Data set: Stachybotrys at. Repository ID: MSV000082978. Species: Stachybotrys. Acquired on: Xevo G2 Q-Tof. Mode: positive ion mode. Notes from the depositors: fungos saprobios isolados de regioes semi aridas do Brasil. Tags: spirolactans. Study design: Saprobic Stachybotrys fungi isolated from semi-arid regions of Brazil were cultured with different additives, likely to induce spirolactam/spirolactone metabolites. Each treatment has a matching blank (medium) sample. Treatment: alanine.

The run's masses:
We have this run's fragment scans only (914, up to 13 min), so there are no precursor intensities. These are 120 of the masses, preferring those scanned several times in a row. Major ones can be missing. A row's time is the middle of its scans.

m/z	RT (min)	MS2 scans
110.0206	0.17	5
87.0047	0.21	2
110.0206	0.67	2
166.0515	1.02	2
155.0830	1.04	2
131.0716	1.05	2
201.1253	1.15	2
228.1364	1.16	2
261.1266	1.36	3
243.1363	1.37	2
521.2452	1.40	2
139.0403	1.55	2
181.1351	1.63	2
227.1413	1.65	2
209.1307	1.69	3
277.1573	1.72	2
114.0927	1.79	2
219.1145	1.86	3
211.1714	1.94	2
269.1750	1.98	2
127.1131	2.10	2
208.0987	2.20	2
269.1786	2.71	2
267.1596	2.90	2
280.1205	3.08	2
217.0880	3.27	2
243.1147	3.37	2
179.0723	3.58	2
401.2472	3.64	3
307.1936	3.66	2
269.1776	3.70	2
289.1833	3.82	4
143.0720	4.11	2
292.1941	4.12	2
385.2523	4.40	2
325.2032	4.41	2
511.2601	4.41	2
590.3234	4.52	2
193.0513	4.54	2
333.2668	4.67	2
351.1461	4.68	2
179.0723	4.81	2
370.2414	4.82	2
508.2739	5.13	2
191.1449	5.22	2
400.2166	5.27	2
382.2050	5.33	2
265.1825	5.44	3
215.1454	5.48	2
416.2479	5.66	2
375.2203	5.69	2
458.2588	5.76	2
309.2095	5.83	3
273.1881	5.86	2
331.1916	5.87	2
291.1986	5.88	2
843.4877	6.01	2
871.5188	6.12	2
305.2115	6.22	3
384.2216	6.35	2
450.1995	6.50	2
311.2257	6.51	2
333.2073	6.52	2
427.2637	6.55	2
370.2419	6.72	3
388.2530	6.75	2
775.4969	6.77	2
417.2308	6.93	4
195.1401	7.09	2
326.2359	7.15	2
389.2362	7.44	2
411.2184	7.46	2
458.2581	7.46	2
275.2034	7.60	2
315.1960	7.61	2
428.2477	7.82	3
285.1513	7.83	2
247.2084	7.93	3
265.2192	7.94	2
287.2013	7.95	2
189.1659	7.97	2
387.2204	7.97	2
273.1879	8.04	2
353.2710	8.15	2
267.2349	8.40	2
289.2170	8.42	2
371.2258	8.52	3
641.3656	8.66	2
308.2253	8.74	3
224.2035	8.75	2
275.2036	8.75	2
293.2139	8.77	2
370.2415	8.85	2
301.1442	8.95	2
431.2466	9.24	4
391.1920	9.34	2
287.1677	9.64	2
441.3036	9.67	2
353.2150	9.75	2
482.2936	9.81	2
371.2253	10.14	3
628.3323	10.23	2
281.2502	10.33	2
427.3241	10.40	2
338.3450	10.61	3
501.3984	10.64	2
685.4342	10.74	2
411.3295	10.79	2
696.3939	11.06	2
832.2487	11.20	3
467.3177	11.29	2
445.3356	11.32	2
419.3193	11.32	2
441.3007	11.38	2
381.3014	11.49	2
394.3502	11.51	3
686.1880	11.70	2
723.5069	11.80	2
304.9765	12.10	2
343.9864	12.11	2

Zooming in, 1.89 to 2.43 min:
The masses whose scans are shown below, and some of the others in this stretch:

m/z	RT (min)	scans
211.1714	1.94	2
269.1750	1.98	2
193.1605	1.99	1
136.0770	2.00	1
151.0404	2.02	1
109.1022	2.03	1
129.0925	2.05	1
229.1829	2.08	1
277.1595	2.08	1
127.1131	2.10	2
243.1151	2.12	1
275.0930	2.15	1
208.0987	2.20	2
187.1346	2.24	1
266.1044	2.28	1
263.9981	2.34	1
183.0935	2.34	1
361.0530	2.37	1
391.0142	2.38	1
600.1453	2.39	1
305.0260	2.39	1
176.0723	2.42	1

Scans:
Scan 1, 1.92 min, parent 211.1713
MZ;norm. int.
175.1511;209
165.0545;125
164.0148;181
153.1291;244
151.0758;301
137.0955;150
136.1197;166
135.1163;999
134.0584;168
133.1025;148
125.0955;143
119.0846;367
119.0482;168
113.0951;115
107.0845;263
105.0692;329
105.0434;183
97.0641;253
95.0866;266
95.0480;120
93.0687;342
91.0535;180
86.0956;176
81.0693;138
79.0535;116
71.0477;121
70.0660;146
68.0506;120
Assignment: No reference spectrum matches. No confident formula.

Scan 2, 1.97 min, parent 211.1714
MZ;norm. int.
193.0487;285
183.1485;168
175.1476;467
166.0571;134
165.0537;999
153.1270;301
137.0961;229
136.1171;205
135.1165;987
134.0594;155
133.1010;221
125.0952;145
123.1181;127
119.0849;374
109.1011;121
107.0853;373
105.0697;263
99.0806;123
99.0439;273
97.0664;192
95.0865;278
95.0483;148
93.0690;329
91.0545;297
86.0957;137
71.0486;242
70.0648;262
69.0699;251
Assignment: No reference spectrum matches. No confident formula. Losses from the precursor: 2 H2O to 175.1476.

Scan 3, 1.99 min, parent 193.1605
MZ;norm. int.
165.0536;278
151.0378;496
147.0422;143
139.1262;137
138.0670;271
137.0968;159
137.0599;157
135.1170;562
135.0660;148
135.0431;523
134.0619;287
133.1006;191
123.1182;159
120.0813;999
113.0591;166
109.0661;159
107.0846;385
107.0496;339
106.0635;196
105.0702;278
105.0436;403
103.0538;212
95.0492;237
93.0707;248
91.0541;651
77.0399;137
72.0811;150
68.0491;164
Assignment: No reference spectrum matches. No confident formula. Losses from the precursor: 3 H2O to 139.1262, C4H8 to 137.0968. Small ions: 137.0968 C9H13O+, 135.1170 C10H15+, 107.0496 C7H7O+, 105.0702 C8H9+, 93.0707 C7H9+, 91.0541 C7H7+. Possible markers: 91.0541 (benzyl or tropylium).

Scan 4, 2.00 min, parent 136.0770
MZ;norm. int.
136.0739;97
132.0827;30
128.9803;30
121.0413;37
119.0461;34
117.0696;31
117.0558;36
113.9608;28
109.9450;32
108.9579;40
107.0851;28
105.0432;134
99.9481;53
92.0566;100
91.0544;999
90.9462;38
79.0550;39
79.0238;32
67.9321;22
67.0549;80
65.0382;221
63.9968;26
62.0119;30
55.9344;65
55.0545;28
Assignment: Ion formula C8H10NO+; adduct and structure open.
Peaks:
- 65.0382 C5H5+ loss of C3H5NO
- 67.0549 C5H7+ loss of C3H3NO
- 91.0544 C7H7+ loss of CH3NO
- 136.0739 C8H10NO+ precursor

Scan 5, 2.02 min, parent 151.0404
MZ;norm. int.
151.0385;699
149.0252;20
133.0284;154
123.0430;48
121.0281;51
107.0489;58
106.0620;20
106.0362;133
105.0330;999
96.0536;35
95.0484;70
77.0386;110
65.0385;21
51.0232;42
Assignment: Ion formula C8H7O3+; adduct and structure open.
Peaks:
- 51.0232 C4H3+
- 77.0386 C6H5+ loss of C2H2O3
- 95.0484 C6H7O+ loss of C2O2
- 105.0330 C7H5O+ loss of CH2O2
- 107.0489 C7H7O+ loss of CO2
- 121.0281 C7H5O2+ loss of CH2O
- 123.0430 C7H7O2+ loss of CO
- 133.0284 C8H5O2+ loss of H2O
- 151.0385 C8H7O3+ precursor

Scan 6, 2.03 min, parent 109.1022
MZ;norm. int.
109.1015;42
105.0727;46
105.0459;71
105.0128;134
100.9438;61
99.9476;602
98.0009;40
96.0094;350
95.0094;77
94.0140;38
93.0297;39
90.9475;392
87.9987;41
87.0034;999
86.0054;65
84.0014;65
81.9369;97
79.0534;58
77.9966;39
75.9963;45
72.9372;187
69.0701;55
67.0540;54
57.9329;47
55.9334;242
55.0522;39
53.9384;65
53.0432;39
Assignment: Ion formula probably C8H13+. The call may need more than this one scan. Some main peaks are unassigned, so the spectrum may be mixed.

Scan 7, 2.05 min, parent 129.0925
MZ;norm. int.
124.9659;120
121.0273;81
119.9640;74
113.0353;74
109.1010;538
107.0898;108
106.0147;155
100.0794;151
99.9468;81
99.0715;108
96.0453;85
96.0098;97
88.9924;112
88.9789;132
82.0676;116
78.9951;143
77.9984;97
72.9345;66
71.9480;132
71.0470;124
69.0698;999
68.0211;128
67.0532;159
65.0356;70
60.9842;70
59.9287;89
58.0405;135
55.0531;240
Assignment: Ion formula C7H13O2+; adduct and structure open. Some main peaks are unassigned, so the spectrum may be mixed.

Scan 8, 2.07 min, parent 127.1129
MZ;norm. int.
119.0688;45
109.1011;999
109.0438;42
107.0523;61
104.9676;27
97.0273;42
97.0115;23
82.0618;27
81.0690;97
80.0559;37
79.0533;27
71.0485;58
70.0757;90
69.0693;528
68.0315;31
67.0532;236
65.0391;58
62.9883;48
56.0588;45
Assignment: Likely formula C8H14O ([M+H]+, ion C8H15O+).
Peaks:
- 65.0391 C5H5+
- 67.0532 C5H7+ loss of C3H8O
- 69.0693 C5H9+ loss of C3H6O
- 71.0485 C4H7O+ loss of C4H8
- 81.0690 C6H9+ loss of C2H6O
- 109.1011 C8H13+ loss of H2O

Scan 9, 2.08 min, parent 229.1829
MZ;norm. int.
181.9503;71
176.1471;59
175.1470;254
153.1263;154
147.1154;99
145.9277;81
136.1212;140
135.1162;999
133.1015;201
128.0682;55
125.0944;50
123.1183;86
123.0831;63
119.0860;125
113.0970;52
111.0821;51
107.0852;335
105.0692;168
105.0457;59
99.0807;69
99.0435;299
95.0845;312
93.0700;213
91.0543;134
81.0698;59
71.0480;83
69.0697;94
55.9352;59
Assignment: Likely formula C13H24O3 ([M+H]+, ion C13H25O3+).
Peaks:
- 69.0697 C5H9+
- 71.0480 C4H7O+
- 81.0698 C6H9+
- 91.0543 C7H7+
- 93.0700 C7H9+
- 95.0845 C7H11+
- 99.0435 C5H7O2+
- 99.0807 C6H11O+
- 105.0692 C8H9+
- 107.0852 C8H11+
- 119.0860 C9H11+
- 133.1015 C10H13+
- 135.1162 C10H15+
- 147.1154 C11H15+
- 153.1263 C10H17O+ loss of C3H8O2
- 175.1470 C13H19+ loss of 3 H2O

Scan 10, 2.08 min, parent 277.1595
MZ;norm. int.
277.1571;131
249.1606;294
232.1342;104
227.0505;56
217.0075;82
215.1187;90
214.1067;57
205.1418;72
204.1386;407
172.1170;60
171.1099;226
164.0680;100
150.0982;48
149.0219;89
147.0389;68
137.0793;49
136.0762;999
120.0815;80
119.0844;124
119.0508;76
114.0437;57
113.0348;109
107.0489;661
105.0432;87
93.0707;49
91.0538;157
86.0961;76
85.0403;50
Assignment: Tentatively Cyclo(Tyr-Leu), CC(C)CC1NC(=O)C(Cc2ccc(O)cc2)NC1=O or a related isomer (C15H20N2O3, [M+H]+). Likely class: Carboxylic acids and derivatives.
Peaks:
- 85.0403 C3H5N2O+
- 86.0961 C5H12N+
- 91.0538 C7H7+
- 93.0707 C7H9+
- 107.0489 C7H7O+
- 113.0348 C4H5N2O2+
- 119.0844 C9H11+
- 120.0815 C8H10N+
- 136.0762 C8H10NO+
- 149.0219 C8H5O3+
- 204.1386 C13H18NO+ loss of C2H3NO2
- 215.1187 C13H15N2O+ loss of C2H6O2
- 232.1342 C14H18NO2+ loss of CH3NO
- 249.1606 C14H21N2O2+ loss of CO
- 277.1571 C15H21N2O3+ precursor

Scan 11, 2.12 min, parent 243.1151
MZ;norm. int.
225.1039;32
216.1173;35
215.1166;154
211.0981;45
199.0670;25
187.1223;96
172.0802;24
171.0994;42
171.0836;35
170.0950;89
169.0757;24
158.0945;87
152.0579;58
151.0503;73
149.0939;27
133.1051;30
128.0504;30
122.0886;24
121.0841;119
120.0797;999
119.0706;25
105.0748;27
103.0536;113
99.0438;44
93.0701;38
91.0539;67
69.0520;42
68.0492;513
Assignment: Ion formula C14H15N2O2+; adduct and structure open. Likely class: Carboxylic acids and derivatives.
Peaks:
- 68.0492 C4H6N+
- 91.0539 C7H7+
- 99.0438 C5H7O2+
- 103.0536 C8H7+
- 120.0797 C8H10N+
- 151.0503 C7H7N2O2+ loss of C7H8
- 170.0950 C12H12N+ loss of C2H3NO2
- 187.1223 C12H15N2+ loss of C2O2
- 215.1166 C13H15N2O+ loss of CO

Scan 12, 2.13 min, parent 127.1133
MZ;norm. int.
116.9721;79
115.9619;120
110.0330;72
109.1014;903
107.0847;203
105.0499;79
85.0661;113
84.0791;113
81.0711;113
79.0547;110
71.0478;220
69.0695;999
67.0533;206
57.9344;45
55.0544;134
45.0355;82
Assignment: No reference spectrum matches. No confident formula. Losses from the precursor: H2O to 109.1014, C3H6 to 85.0661, C2H6O to 81.0711. Small ions: 109.1014 C8H13+, 69.0695 C5H9+, 55.0544 C4H7+.

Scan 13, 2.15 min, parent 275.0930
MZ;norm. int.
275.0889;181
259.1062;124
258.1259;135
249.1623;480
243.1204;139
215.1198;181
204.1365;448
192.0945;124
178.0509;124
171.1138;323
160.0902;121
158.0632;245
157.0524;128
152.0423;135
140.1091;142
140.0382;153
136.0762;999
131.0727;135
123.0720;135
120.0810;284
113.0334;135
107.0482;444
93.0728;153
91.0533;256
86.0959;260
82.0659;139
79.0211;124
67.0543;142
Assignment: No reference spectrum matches. No confident formula. Small ions: 136.0762 C8H10NO+, 120.0810 C8H10N+, 91.0533 C7H7+, 82.0659 C5H8N+, 67.0543 C5H7+. Possible markers: 136.0762 (tyrosine immonium), 120.0810 (phenylalanine immonium), 91.0533 (benzyl or tropylium).

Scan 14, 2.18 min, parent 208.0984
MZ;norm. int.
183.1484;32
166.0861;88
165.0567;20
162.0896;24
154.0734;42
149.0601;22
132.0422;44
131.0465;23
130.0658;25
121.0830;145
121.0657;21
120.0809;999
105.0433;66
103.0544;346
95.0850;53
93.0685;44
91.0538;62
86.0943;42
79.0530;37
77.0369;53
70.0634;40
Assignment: Level 3: C11H13NO3 | [M+H]+ | N-acetylphenylalanine or isomer | CC(=O)NC(Cc1ccccc1)C(=O)O. Class: Carboxylic acids and derivatives.
Peaks:
- 79.0530 C6H7+
- 91.0538 C7H7+
- 103.0544 C8H7+
- 120.0809 C8H10N+ loss of C3H4O3
- 149.0601 C9H9O2+ loss of C2H5NO
- 166.0861 C9H12NO2+ loss of C2H2O

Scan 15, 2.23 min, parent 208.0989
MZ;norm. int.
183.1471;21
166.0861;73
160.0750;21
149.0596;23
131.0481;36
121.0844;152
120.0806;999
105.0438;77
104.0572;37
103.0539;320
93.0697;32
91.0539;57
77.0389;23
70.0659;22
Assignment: [M+H]+ of C11H13NO3, probably N-acetylphenylalanine, CC(=O)NC(Cc1ccccc1)C(=O)O. Likely class: Carboxylic acids and derivatives.
Peaks:
- 91.0539 C7H7+ benzyl/tropylium
- 103.0539 C8H7+
- 120.0806 C8H10N+ phenylalanine immonium
- 166.0861 C9H12NO2+ loss of C2H2O
Structure candidates for C11H13NO3 [M+H]+, most likely first:
- 0.87 N-acetylphenylalanine, CC(=O)NC(Cc1ccccc1)C(=O)O
- 0.13 none of these

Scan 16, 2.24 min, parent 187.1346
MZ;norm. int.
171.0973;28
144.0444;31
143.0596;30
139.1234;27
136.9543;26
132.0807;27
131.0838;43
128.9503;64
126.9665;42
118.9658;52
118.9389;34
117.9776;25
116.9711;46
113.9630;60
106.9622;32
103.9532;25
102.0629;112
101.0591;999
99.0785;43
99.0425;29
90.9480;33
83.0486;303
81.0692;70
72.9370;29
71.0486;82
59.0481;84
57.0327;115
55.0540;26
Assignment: Likely formula C10H18O3 ([M+H]+, ion C10H19O3+).
Peaks:
- 57.0327 C3H5O+
- 59.0481 C3H7O+
- 71.0486 C4H7O+
- 81.0692 C6H9+
- 83.0486 C5H7O+
- 101.0591 C5H9O2+ loss of C5H10O

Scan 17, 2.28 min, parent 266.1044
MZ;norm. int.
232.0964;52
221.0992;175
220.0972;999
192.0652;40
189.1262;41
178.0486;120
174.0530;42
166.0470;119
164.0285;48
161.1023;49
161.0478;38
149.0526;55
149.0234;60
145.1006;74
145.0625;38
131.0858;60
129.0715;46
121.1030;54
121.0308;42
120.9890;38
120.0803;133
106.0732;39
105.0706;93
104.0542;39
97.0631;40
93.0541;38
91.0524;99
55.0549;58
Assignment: Likely formula C13H15NO5 ([M+H]+, ion C13H16NO5+).
Peaks:
- 55.0549 C4H7+
- 105.0706 C8H9+
- 120.0803 C8H10N+
- 131.0858 C10H11+
- 145.1006 C11H13+
- 149.0234 C8H5O3+
- 178.0486 C9H8NO3+ loss of C4H8O2
- 192.0652 C10H10NO3+ loss of C3H6O2
- 220.0972 C12H14NO3+ loss of CH2O2

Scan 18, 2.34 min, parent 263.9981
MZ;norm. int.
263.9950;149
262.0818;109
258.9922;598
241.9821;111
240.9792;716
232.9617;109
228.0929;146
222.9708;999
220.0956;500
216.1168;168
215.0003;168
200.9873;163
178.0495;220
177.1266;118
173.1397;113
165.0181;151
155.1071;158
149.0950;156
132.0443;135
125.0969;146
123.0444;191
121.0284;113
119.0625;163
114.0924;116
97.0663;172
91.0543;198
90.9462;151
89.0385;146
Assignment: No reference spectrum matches. No confident formula.

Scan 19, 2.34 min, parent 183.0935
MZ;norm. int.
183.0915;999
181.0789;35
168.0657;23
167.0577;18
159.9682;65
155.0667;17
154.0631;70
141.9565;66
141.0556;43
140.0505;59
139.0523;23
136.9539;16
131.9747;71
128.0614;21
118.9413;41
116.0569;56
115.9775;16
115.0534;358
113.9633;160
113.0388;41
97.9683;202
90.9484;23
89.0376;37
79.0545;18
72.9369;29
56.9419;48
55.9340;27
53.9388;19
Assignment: Ion formula C12H11N2+; adduct and structure open. A better scan would help confirm this.

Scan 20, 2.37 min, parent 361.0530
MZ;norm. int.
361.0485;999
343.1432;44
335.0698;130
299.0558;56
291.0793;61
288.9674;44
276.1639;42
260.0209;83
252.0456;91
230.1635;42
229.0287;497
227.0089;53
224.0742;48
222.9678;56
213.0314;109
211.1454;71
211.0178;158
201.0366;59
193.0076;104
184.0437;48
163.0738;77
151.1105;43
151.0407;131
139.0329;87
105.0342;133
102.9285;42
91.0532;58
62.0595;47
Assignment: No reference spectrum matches. No confident formula. Small ions: 62.0595 C2H8NO+.

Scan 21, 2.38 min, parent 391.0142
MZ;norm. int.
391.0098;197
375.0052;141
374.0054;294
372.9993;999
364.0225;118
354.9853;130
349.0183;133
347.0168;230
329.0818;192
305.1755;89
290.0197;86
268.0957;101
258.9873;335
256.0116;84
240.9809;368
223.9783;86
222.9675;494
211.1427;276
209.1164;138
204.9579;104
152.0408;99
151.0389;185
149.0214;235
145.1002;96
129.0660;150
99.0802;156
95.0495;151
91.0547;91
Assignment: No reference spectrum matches. No confident formula. Losses from the precursor: H2O to 372.9993. Small ions: 95.0495 C6H7O+, 91.0547 C7H7+.

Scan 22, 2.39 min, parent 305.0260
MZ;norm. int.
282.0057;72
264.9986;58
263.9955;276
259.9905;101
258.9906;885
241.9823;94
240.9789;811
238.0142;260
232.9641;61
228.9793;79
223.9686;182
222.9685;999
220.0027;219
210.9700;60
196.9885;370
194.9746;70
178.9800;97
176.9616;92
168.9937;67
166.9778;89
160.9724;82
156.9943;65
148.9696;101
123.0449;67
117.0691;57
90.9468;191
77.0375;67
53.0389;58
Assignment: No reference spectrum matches. No confident formula. Small ions: 123.0449 C7H7O2+, 53.0389 C4H5+.

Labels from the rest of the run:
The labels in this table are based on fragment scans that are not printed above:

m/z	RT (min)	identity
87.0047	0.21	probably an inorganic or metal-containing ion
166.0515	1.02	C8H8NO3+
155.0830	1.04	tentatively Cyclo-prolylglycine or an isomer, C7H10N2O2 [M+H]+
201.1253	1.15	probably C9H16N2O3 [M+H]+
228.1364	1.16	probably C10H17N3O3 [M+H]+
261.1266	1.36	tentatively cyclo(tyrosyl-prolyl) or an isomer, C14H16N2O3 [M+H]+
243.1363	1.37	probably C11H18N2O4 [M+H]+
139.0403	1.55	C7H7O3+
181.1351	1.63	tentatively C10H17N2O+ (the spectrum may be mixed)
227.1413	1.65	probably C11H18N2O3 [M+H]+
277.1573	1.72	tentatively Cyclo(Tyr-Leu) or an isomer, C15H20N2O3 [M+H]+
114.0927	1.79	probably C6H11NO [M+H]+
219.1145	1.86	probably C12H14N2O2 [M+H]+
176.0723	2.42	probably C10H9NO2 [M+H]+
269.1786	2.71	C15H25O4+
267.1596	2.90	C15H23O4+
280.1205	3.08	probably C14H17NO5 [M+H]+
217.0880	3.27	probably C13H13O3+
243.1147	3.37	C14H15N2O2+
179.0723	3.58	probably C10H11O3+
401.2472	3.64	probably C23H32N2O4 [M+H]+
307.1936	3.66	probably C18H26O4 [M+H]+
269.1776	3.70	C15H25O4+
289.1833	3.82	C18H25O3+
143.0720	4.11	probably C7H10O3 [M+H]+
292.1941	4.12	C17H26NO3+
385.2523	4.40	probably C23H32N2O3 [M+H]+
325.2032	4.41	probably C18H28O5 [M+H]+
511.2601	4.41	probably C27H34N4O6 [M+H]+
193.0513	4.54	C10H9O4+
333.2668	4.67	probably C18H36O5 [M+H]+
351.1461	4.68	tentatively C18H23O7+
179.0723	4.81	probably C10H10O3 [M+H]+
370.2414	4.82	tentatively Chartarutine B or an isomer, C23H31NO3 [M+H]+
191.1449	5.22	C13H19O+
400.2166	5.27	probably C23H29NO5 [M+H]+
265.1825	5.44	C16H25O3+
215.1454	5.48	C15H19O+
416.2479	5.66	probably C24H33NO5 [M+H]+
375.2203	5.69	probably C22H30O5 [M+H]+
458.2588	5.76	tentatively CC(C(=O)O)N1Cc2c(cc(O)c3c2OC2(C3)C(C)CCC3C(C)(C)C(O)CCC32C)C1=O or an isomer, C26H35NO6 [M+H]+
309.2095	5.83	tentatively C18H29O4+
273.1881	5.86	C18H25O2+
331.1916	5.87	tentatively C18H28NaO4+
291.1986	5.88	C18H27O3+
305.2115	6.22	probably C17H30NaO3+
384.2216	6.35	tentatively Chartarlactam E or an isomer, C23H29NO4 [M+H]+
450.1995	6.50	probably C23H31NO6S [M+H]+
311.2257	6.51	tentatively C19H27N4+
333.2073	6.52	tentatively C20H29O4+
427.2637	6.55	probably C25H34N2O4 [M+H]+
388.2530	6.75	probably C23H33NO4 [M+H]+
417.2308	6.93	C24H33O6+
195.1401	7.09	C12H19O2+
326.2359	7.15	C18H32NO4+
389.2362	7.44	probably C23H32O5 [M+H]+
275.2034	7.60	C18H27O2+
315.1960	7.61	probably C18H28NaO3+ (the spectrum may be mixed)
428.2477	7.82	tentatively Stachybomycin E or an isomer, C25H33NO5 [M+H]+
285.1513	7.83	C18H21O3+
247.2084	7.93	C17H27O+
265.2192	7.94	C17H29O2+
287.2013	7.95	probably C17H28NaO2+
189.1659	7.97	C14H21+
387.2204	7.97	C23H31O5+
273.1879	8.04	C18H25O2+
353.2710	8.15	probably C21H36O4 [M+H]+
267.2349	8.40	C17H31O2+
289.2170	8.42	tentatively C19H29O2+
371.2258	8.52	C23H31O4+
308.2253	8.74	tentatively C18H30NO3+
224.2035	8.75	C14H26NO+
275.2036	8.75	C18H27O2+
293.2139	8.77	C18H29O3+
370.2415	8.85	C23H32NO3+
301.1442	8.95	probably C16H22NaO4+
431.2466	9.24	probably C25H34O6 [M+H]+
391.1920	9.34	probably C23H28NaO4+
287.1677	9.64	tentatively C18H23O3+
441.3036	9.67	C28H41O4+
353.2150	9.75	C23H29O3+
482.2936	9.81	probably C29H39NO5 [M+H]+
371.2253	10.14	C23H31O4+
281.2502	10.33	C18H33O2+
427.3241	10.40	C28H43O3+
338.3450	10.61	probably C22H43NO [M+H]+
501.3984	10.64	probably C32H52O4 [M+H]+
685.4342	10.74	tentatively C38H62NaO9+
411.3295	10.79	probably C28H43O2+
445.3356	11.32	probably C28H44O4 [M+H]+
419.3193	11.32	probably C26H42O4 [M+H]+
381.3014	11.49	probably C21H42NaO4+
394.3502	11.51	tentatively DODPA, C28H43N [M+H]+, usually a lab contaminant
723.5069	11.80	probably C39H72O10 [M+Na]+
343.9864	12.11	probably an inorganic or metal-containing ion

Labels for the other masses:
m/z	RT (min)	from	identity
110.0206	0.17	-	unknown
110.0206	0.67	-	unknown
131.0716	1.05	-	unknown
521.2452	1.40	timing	probably [2M+H]+ of the molecule that gives 261.1266 (tentatively cyclo(tyrosyl-prolyl) or an isomer)
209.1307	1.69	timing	probably [M+H-H2O]+ of the molecule that gives 227.1413 (C11H18N2O3)
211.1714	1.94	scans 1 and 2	unknown
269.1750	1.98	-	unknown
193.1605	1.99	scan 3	unknown
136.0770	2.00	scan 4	C8H10NO+
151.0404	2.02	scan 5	C8H7O3+
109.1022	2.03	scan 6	tentatively C8H13+ (the spectrum may be mixed)
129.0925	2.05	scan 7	probably C7H13O2+ (the spectrum may be mixed)
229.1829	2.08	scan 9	probably C13H24O3 [M+H]+
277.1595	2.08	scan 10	tentatively Cyclo(Tyr-Leu) or an isomer, C15H20N2O3 [M+H]+
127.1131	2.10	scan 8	probably C8H14O [M+H]+
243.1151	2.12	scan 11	C14H15N2O2+
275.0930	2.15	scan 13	unknown
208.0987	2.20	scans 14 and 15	likely N-acetylphenylalanine, C11H13NO3 [M+H]+
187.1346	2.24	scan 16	probably C10H18O3 [M+H]+
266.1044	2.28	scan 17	probably C13H15NO5 [M+H]+
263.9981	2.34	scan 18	unknown
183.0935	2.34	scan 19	probably C12H11N2+
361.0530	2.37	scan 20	unknown
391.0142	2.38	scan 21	unknown
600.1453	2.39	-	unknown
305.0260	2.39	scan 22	unknown
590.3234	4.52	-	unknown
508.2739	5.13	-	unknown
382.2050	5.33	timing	probably [M+H-H2O]+ of the molecule that gives 400.2166 (C23H29NO5)
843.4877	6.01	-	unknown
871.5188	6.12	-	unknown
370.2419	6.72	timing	probably [M+H-H2O]+ of the molecule that gives 388.2530 (C23H33NO4)
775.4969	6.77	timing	probably [2M+H]+ of the molecule that gives 388.2530 (C23H33NO4)
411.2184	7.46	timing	probably [M+Na]+ of the molecule that gives 389.2362 (C23H32O5)
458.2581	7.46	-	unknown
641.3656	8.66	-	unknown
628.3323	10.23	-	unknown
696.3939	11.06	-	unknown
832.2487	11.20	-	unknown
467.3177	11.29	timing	probably [M+Na]+ of the molecule that gives 445.3356 (C28H44O4)
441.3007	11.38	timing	probably [M+Na]+ of the molecule that gives 419.3193 (C26H42O4)
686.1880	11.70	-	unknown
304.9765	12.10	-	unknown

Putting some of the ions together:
- At 1.36 min, 2 masses probably come from one molecule, tentatively cyclo(tyrosyl-prolyl) or an isomer (C14H16N2O3): 261.1266 [M+H]+ and 521.2452 [2M+H]+.
- At 1.65 min, 2 masses probably come from one molecule, C11H18N2O3: 227.1413 [M+H]+ and 209.1307 [M+H-H2O]+.
- At 5.27 min, 2 masses probably come from one molecule, C23H29NO5: 400.2166 [M+H]+ and 382.2050 [M+H-H2O]+.
- At 6.75 min, 3 masses probably come from one molecule, C23H33NO4: 388.2530 [M+H]+, 370.2419 [M+H-H2O]+ and 775.4969 [2M+H]+.
- At 7.44 min, 2 masses probably come from one molecule, C23H32O5: 389.2362 [M+H]+ and 411.2184 [M+Na]+.
- At 11.32 min, 2 masses probably come from one molecule, C28H44O4: 445.3356 [M+H]+ and 467.3177 [M+Na]+.
- At 11.32 min, 2 masses probably come from one molecule, C26H42O4: 419.3193 [M+H]+ and 441.3007 [M+Na]+.